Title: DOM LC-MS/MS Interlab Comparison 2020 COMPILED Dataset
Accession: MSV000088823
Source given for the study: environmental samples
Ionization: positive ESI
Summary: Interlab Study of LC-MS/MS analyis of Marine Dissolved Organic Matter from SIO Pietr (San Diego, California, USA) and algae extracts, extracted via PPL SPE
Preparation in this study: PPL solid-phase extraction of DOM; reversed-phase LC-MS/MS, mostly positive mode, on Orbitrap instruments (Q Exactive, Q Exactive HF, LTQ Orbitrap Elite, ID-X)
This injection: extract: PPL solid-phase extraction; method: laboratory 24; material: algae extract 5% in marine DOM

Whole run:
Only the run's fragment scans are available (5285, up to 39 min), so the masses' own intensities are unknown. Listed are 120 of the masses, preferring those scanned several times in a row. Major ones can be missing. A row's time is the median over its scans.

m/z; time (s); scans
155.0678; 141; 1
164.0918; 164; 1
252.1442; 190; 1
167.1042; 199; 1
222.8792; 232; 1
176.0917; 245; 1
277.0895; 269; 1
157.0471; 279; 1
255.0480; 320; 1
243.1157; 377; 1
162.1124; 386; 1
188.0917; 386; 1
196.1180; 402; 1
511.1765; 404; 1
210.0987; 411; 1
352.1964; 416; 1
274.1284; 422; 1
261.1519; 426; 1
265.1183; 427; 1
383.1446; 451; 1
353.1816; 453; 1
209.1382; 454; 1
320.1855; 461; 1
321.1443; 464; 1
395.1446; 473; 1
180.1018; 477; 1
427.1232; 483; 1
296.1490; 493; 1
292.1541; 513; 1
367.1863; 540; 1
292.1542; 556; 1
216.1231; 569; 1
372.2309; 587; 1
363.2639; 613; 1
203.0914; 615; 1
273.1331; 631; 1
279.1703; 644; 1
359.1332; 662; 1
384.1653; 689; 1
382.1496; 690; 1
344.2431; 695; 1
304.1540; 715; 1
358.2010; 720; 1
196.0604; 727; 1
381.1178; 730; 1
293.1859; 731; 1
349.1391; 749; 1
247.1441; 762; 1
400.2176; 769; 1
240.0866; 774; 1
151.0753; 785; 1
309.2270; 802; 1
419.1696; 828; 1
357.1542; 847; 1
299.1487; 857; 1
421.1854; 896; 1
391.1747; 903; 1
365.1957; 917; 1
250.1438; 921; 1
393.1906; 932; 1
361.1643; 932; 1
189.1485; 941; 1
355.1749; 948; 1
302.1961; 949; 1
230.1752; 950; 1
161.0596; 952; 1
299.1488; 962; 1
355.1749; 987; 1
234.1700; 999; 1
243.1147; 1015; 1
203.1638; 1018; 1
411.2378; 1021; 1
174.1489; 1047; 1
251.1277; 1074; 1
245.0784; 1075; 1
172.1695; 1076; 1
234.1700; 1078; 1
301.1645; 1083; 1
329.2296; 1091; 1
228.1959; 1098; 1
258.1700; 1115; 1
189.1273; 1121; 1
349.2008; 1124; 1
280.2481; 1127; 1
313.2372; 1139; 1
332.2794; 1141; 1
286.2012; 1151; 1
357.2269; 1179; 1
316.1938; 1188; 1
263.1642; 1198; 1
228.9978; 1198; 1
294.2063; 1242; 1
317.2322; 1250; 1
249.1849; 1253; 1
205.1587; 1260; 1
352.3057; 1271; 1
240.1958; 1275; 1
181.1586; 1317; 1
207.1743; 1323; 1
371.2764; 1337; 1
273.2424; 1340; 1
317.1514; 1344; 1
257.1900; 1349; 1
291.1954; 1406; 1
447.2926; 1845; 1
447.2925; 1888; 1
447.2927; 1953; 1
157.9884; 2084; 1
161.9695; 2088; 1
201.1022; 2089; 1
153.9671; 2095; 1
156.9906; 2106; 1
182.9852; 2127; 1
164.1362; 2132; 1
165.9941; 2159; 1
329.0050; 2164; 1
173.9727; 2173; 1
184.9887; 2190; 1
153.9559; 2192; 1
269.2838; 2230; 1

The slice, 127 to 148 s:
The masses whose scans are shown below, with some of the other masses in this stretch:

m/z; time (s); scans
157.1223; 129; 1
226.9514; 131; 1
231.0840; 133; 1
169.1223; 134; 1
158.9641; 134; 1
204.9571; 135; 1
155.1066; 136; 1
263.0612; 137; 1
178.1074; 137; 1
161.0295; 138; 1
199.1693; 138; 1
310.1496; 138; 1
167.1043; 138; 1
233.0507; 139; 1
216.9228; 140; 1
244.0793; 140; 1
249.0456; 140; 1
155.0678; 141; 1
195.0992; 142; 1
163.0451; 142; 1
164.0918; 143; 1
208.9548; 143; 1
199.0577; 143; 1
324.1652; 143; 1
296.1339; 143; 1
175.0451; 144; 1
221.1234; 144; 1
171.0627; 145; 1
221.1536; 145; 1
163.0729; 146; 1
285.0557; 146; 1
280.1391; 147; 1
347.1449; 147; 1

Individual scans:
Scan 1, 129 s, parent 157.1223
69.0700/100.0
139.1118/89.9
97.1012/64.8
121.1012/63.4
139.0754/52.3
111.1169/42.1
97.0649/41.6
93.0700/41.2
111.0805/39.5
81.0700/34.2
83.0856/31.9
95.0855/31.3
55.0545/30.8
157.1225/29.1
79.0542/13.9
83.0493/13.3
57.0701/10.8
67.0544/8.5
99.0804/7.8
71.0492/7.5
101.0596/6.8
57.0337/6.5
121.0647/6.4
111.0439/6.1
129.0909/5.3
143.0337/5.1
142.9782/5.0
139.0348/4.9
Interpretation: C9H17O2+; most likely C9H16O2 as [M+H]+. No structure assigned.
Candidates for C9H16O2 [M+H]+, with the chance of each: Hept-trans-2-en-1-yl acetate, CCCCC=CCOC(C)=O: 0.03; hex-2-en-1-yl propanoate, CCCC=CCOC(=O)CC: 0.03; Delta-nonalactone, CCCCC1CCCC(=O)O1: 0.03; Allyl hexanoate, C=CCOC(=O)CCCCC: 0.03; other: 0.88
Annotated peaks: 55.0545 = C4H7+ (C5H10O2 lost); 57.0337 = C3H5O+ (C6H12O lost); 57.0701 = C4H9+ (C5H8O2 lost); 67.0544 = C5H7+ (C4H10O2 lost); 69.0700 = C5H9+ (C4H8O2 lost); 71.0492 = C4H7O+ (C5H10O lost); 79.0542 = C6H7+; 81.0700 = C6H9+ (C3H8O2 lost); 83.0493 = C5H7O+ (C4H10O lost); 83.0856 = C6H11+ (C3H6O2 lost); 93.0700 = C7H9+; 95.0855 = C7H11+ (C2H6O2 lost); 97.0649 = C6H9O+ (C3H8O lost); 97.1012 = C7H13+ (C2H4O2 lost); 99.0804 = C6H11O+ (C3H6O lost); 101.0596 = C5H9O2+ (C4H8 lost); 111.0805 = C7H11O+ (C2H6O lost); 111.1169 = C8H15+ (CH2O2 lost); 121.1012 = C9H13+ (2 H2O lost); 129.0909 = C7H13O2+ (C2H4 lost); 139.1118 = C9H15O+ (H2O lost); 157.1225 = C9H17O2+ (precursor)

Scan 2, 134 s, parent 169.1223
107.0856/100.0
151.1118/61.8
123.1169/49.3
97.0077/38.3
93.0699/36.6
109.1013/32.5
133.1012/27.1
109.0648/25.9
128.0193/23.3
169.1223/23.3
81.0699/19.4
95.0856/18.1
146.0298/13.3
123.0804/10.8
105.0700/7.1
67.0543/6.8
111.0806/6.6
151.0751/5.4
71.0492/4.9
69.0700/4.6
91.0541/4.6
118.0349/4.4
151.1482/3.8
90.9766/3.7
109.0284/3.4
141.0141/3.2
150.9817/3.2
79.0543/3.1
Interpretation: C10H17O2+; most likely C10H16O2 as [M+H]+. No structure assigned.
Annotated peaks: 67.0543 = C5H7+ (C5H10O2 lost); 69.0700 = C5H9+ (C5H8O2 lost); 71.0492 = C4H7O+ (C6H10O lost); 81.0699 = C6H9+ (C4H8O2 lost); 91.0541 = C7H7+; 93.0699 = C7H9+ (C3H8O2 lost); 95.0856 = C7H11+ (C3H6O2 lost); 105.0700 = C8H9+; 107.0856 = C8H11+ (C2H6O2 lost); 109.0648 = C7H9O+ (C3H8O lost); 109.1013 = C8H13+ (C2H4O2 lost); 111.0806 = C7H11O+ (C3H6O lost); 123.0804 = C8H11O+ (C2H6O lost); 123.1169 = C9H15+ (CH2O2 lost); 133.1012 = C10H13+ (2 H2O lost); 151.1118 = C10H15O+ (H2O lost); 169.1223 = C10H17O2+ (precursor)

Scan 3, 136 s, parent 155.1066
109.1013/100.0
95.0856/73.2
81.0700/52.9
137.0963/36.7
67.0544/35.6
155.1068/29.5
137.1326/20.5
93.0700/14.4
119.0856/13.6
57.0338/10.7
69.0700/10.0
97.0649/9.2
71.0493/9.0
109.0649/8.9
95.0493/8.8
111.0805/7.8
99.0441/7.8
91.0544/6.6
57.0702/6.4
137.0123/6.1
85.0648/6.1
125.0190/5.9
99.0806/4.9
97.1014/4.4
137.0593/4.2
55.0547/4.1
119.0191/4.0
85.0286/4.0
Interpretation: The ion is C9H15O2+.
Annotated peaks: 55.0547 = C4H7+ (C5H8O2 lost); 57.0338 = C3H5O+ (C6H10O lost); 57.0702 = C4H9+ (C5H6O2 lost); 67.0544 = C5H7+ (C4H8O2 lost); 69.0700 = C5H9+ (C4H6O2 lost); 71.0493 = C4H7O+ (C5H8O lost); 81.0700 = C6H9+ (C3H6O2 lost); 85.0648 = C5H9O+ (C4H6O lost); 91.0544 = C7H7+; 93.0700 = C7H9+ (C2H6O2 lost); 95.0493 = C6H7O+ (C3H8O lost); 95.0856 = C7H11+ (C2H4O2 lost); 97.0649 = C6H9O+ (C3H6O lost); 97.1014 = C7H13+ (C2H2O2 lost); 99.0441 = C5H7O2+ (C4H8 lost); 99.0806 = C6H11O+ (C3H4O lost); 109.0649 = C7H9O+ (C2H6O lost); 109.1013 = C8H13+ (CH2O2 lost); 111.0805 = C7H11O+ (C2H4O lost); 119.0856 = C9H11+ (2 H2O lost); 137.0963 = C9H13O+ (H2O lost); 155.1068 = C9H15O2+ (precursor)

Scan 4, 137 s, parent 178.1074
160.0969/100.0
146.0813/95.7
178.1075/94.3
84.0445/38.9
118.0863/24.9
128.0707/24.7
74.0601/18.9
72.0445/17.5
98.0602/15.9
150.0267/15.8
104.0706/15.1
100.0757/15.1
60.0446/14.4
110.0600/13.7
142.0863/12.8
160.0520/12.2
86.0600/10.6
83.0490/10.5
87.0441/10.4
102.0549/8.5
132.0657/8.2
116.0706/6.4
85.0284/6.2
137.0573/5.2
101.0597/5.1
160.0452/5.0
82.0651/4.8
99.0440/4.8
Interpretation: C7H16NO4+; most likely C7H15NO4 as [M+H]+. No structure assigned.
Annotated peaks: 60.0446 = C2H6NO+ (C5H10O3 lost); 72.0445 = C3H6NO+ (C4H10O3 lost); 74.0601 = C3H8NO+ (C4H8O3 lost); 82.0651 = C5H8N+; 83.0490 = C5H7O+; 84.0445 = C4H6NO+; 85.0284 = C4H5O2+; 86.0600 = C4H8NO+ (C3H8O3 lost); 87.0441 = C4H7O2+ (C3H9NO2 lost); 98.0602 = C5H8NO+; 99.0440 = C5H7O2+; 100.0757 = C5H10NO+ (C2H6O3 lost); 101.0597 = C5H9O2+ (C2H7NO2 lost); 102.0549 = C4H8NO2+ (C3H8O2 lost); 104.0706 = C4H10NO2+ (C3H6O2 lost); 110.0600 = C6H8NO+; 116.0706 = C5H10NO2+ (C2H6O2 lost); 118.0863 = C5H12NO2+ (C2H4O2 lost); 128.0707 = C6H10NO2+; 132.0657 = C5H10NO3+ (C2H6O lost); 142.0863 = C7H12NO2+ (2 H2O lost); 146.0813 = C6H12NO3+ (CH4O lost); 160.0969 = C7H14NO3+ (H2O lost); 178.1075 = C7H16NO4+ (precursor)

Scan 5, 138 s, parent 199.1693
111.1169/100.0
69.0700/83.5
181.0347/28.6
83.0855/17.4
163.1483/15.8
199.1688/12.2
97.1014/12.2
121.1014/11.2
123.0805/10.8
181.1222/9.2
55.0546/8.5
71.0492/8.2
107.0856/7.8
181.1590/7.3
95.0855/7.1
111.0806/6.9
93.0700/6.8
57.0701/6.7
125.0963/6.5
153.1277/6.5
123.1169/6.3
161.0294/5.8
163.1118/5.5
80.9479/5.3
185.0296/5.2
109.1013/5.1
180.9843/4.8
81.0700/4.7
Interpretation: The ion is C12H23O2+.
Annotated peaks: 55.0546 = C4H7+ (C8H16O2 lost); 57.0701 = C4H9+ (C8H14O2 lost); 69.0700 = C5H9+ (C7H14O2 lost); 71.0492 = C4H7O+ (C8H16O lost); 81.0700 = C6H9+ (C6H14O2 lost); 83.0855 = C6H11+ (C6H12O2 lost); 93.0700 = C7H9+; 95.0855 = C7H11+ (C5H12O2 lost); 97.1014 = C7H13+ (C5H10O2 lost); 107.0856 = C8H11+; 109.1013 = C8H13+ (C4H10O2 lost); 111.0806 = C7H11O+ (C5H12O lost); 111.1169 = C8H15+ (C4H8O2 lost); 121.1014 = C9H13+; 123.1169 = C9H15+ (C3H8O2 lost); 125.0963 = C8H13O+ (C4H10O lost); 153.1277 = C10H17O+ (C2H6O lost); 163.1483 = C12H19+ (2 H2O lost); 181.1590 = C12H21O+ (H2O lost); 199.1688 = C12H23O2+ (precursor)

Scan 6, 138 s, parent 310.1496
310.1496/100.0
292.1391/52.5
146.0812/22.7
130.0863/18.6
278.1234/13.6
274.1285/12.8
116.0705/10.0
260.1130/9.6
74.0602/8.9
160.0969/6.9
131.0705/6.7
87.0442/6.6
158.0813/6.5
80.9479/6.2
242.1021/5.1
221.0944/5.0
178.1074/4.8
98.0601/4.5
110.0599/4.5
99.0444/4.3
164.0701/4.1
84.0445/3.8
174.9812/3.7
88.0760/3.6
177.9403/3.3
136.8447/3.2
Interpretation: C12H24NO8+; most likely C12H23NO8 as [M+H]+. No structure assigned.
Annotated peaks: 74.0602 = C3H8NO+; 84.0445 = C4H6NO+; 87.0442 = C4H7O2+; 88.0760 = C4H10NO+; 98.0601 = C5H8NO+; 99.0444 = C5H7O2+; 110.0599 = C6H8NO+; 116.0705 = C5H10NO2+ (C7H14O6 lost); 130.0863 = C6H12NO2+ (C6H12O6 lost); 131.0705 = C6H11O3+ (C6H13NO5 lost); 146.0812 = C6H12NO3+ (C6H12O5 lost); 158.0813 = C7H12NO3+ (C5H12O5 lost); 160.0969 = C7H14NO3+ (C5H10O5 lost); 164.0701 = C9H10NO2+; 178.1074 = C7H16NO4+ (C5H8O4 lost); 242.1021 = C11H16NO5+; 260.1130 = C11H18NO6+; 274.1285 = C12H20NO6+ (2 H2O lost); 278.1234 = C11H20NO7+ (CH4O lost); 292.1391 = C12H22NO7+ (H2O lost); 310.1496 = C12H24NO8+ (precursor)

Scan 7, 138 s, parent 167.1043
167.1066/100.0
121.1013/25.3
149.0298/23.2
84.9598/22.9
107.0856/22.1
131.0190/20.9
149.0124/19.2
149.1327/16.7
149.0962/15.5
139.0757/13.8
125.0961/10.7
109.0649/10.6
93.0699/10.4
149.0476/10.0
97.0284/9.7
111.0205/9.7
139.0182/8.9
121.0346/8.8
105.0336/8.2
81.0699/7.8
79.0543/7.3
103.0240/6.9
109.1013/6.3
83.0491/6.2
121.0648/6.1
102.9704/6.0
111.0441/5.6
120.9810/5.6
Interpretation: The ion is C10H15O2+.
Annotated peaks: 79.0543 = C6H7+ (C4H8O2 lost); 81.0699 = C6H9+ (C4H6O2 lost); 83.0491 = C5H7O+ (C5H8O lost); 93.0699 = C7H9+ (C3H6O2 lost); 97.0284 = C5H5O2+ (C5H10 lost); 105.0336 = C7H5O+; 107.0856 = C8H11+ (C2H4O2 lost); 109.0649 = C7H9O+ (C3H6O lost); 109.1013 = C8H13+ (C2H2O2 lost); 111.0441 = C6H7O2+ (C4H8 lost); 121.0648 = C8H9O+ (C2H6O lost); 121.1013 = C9H13+ (CH2O2 lost); 125.0961 = C8H13O+ (C2H2O lost); 139.0757 = C8H11O2+ (C2H4 lost); 149.0962 = C10H13O+ (H2O lost); 167.1066 = C10H15O2+ (precursor)

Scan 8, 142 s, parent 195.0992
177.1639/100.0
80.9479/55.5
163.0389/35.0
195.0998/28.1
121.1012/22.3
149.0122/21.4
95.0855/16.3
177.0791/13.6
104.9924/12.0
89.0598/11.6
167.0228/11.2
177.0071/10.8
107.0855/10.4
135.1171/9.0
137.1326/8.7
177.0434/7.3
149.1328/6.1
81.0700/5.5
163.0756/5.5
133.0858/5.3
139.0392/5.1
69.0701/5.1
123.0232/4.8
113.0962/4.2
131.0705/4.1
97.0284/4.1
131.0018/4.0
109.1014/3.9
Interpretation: The ion is C9H16NaO3+. Another ion of the same compound would help confirm this. Some main peaks are unassigned, so the spectrum may be mixed.

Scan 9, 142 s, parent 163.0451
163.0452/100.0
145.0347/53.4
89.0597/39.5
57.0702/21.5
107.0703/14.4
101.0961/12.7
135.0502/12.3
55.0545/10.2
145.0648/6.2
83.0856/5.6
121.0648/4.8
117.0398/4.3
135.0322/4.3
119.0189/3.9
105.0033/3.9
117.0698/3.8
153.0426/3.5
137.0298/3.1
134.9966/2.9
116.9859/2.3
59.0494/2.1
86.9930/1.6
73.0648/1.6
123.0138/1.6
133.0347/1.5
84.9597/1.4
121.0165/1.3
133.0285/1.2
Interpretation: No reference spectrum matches. No formula scored well. Losses from the precursor: H2O to 145.0347, CO to 135.0502. By mass alone: 117.0698 C9H9+.

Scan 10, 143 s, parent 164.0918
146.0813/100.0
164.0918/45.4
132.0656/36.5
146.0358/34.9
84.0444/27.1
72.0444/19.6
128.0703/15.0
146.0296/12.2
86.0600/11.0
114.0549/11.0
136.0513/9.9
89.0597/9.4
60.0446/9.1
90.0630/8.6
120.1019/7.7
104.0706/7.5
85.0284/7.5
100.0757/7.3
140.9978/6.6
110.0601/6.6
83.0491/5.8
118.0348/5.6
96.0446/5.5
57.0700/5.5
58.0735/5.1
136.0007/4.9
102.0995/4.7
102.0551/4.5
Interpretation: C6H14NO4+; most likely C6H13NO4 as [M+H]+. No structure assigned.
Annotated peaks: 57.0700 = C4H9+ (C2H5NO4 lost); 60.0446 = C2H6NO+ (C4H8O3 lost); 72.0444 = C3H6NO+ (C3H8O3 lost); 83.0491 = C5H7O+; 84.0444 = C4H6NO+; 85.0284 = C4H5O2+; 86.0600 = C4H8NO+ (C2H6O3 lost); 89.0597 = C4H9O2+ (C2H5NO2 lost); 96.0446 = C5H6NO+; 100.0757 = C5H10NO+ (CH2O2 + H2O lost); 102.0551 = C4H8NO2+ (C2H6O2 lost); 104.0706 = C4H10NO2+ (C2H4O2 lost); 110.0601 = C6H8NO+ (3 H2O lost); 114.0549 = C5H8NO2+; 120.1019 = C5H14NO2+ (CO2 lost); 128.0703 = C6H10NO2+ (2 H2O lost); 132.0656 = C5H10NO3+ (CH4O lost); 146.0813 = C6H12NO3+ (H2O lost); 164.0918 = C6H14NO4+ (precursor)

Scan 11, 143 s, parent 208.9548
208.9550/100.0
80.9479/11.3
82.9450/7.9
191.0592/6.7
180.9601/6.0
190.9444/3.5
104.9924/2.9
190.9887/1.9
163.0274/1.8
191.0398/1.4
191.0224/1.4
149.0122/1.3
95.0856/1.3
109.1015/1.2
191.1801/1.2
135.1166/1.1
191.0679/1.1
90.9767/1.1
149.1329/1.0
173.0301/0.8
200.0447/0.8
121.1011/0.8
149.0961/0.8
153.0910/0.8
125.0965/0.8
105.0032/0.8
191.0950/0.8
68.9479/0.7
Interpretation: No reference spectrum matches. No formula scored well. Losses from the precursor: H2O to 190.9444, CO to 180.9601.

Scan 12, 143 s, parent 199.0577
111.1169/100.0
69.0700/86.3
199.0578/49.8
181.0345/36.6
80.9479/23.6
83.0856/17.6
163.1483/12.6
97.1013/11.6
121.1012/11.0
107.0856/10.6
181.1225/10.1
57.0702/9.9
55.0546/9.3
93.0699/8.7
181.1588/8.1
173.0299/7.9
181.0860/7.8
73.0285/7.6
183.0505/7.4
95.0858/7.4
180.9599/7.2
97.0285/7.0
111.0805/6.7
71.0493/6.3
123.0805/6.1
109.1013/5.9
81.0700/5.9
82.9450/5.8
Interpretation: Best ion formula, uncertain: C7H12NaO5+.

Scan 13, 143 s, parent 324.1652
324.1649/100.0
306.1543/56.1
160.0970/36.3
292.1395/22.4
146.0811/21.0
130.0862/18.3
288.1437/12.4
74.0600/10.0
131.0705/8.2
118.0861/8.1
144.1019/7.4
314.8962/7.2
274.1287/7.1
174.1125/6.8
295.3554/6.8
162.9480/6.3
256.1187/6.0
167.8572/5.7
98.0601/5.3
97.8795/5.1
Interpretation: C13H26NO8+; most likely C13H25NO8 as [M+H]+. No structure assigned.
Annotated peaks: 74.0600 = C3H8NO+; 98.0601 = C5H8NO+; 118.0861 = C5H12NO2+; 130.0862 = C6H12NO2+ (C7H14O6 lost); 131.0705 = C6H11O3+ (C7H15NO5 lost); 144.1019 = C7H14NO2+ (C6H12O6 lost); 146.0811 = C6H12NO3+ (C7H14O5 lost); 160.0970 = C7H14NO3+ (C6H12O5 lost); 174.1125 = C8H16NO3+ (C5H10O5 lost); 256.1187 = C12H18NO5+; 274.1287 = C12H20NO6+; 288.1437 = C13H22NO6+ (2 H2O lost); 292.1395 = C12H22NO7+ (CH4O lost); 306.1543 = C13H24NO7+ (H2O lost); 324.1649 = C13H26NO8+ (precursor)

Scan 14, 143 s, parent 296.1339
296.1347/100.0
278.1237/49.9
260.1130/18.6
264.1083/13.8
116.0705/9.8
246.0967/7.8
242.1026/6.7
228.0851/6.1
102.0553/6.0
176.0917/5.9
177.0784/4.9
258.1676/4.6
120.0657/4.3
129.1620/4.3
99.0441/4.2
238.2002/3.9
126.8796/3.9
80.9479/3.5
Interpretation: C11H22NO8+; most likely C11H21NO8 as [M+H]+. No structure assigned.
Annotated peaks: 99.0441 = C5H7O2+ (C6H15NO6 lost); 102.0553 = C4H8NO2+ (C7H14O6 lost); 116.0705 = C5H10NO2+ (C6H12O6 lost); 120.0657 = C4H10NO3+ (C7H12O5 lost); 176.0917 = C7H14NO4+ (C4H8O4 lost); 242.1026 = C11H16NO5+ (3 H2O lost); 246.0967 = C10H16NO6+; 260.1130 = C11H18NO6+ (2 H2O lost); 264.1083 = C10H18NO7+ (CH4O lost); 278.1237 = C11H20NO7+ (H2O lost); 296.1347 = C11H22NO8+ (precursor)

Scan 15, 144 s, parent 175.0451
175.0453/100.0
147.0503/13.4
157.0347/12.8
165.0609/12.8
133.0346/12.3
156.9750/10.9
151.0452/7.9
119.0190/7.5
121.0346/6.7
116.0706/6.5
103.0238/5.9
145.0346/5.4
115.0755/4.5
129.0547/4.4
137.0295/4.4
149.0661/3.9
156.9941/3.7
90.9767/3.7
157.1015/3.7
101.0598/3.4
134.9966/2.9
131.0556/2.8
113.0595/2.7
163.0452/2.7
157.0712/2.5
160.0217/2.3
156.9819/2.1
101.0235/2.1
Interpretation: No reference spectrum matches. No formula scored well. Losses from the precursor: H2O to 157.0347, CO to 147.0503, CH2O to 145.0346, C2H2O to 133.0346.

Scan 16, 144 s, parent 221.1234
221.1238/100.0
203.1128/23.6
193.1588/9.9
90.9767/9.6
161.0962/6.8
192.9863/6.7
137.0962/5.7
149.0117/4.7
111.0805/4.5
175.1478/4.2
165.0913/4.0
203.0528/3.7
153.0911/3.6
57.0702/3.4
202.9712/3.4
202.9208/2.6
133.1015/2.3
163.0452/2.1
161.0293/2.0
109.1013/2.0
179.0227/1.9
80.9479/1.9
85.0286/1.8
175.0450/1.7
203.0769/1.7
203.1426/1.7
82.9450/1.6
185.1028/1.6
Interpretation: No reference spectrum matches. No formula scored well. Losses from the precursor: H2O to 203.1128.

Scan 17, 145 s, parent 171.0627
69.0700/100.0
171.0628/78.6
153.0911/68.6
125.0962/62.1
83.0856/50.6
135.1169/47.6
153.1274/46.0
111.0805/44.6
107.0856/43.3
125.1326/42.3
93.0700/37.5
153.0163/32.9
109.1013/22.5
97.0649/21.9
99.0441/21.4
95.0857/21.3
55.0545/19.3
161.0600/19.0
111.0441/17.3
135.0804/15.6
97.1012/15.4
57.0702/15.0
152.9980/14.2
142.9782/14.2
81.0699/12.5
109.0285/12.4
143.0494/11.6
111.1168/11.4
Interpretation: C6H12NaO4+; most likely C6H12O4 as [M+Na]+. No structure assigned.

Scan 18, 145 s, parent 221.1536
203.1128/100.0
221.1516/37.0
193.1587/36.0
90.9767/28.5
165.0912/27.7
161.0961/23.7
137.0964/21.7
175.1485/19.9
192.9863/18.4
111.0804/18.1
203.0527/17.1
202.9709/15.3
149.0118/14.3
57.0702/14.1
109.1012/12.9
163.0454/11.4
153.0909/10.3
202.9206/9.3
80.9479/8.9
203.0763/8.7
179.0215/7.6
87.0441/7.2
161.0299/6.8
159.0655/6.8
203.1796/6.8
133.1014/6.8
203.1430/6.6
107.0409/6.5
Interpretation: C14H21O2+; most likely C14H20O2 as [M+H]+. No structure assigned.

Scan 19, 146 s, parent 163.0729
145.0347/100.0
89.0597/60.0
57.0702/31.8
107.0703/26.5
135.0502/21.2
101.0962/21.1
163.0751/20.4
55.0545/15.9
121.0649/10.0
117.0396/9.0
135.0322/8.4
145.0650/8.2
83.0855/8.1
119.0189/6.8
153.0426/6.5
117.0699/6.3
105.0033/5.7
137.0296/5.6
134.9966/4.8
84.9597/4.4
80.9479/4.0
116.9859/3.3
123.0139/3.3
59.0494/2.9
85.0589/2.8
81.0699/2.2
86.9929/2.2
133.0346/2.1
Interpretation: Best ion formula, uncertain: C10H11O2+.

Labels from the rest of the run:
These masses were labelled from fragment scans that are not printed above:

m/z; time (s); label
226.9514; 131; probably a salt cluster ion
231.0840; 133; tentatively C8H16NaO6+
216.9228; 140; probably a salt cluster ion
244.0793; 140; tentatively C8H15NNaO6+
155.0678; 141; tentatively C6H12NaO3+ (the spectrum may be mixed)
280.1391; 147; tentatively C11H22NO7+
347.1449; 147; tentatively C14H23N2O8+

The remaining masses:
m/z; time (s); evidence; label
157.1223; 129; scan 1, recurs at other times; probably C9H16O2 [M+H]+ (perhaps background, or a peak's tail)
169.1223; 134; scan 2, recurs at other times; probably C10H16O2 [M+H]+ (perhaps background, or a peak's tail)
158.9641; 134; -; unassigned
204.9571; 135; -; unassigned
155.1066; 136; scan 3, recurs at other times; C9H15O2+ (perhaps background, or a peak's tail)
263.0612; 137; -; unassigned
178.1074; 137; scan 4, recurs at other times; probably C7H15NO4 [M+H]+ (perhaps background, or a peak's tail)
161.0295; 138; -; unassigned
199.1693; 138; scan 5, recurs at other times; C12H23O2+ (perhaps background, or a peak's tail)
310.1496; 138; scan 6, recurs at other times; probably C12H23NO8 [M+H]+ (perhaps background, or a peak's tail)
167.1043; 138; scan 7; C10H15O2+
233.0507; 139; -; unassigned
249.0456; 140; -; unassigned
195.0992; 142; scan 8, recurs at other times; probably C9H16NaO3+ (the spectrum may be mixed) (perhaps background, or a peak's tail)
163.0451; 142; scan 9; unassigned
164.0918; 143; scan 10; probably C6H13NO4 [M+H]+
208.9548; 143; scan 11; unassigned
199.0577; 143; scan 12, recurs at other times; tentatively C7H12NaO5+ (perhaps background, or a peak's tail)
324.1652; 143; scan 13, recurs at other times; probably C13H25NO8 [M+H]+ (perhaps background, or a peak's tail)
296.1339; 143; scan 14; probably C11H21NO8 [M+H]+
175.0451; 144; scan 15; unassigned
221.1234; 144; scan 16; unassigned
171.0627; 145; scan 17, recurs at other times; probably C6H12O4 [M+Na]+ (perhaps background, or a peak's tail)
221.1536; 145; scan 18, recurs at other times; probably C14H20O2 [M+H]+ (perhaps background, or a peak's tail)
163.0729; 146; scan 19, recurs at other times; tentatively C10H11O2+ (perhaps background, or a peak's tail)
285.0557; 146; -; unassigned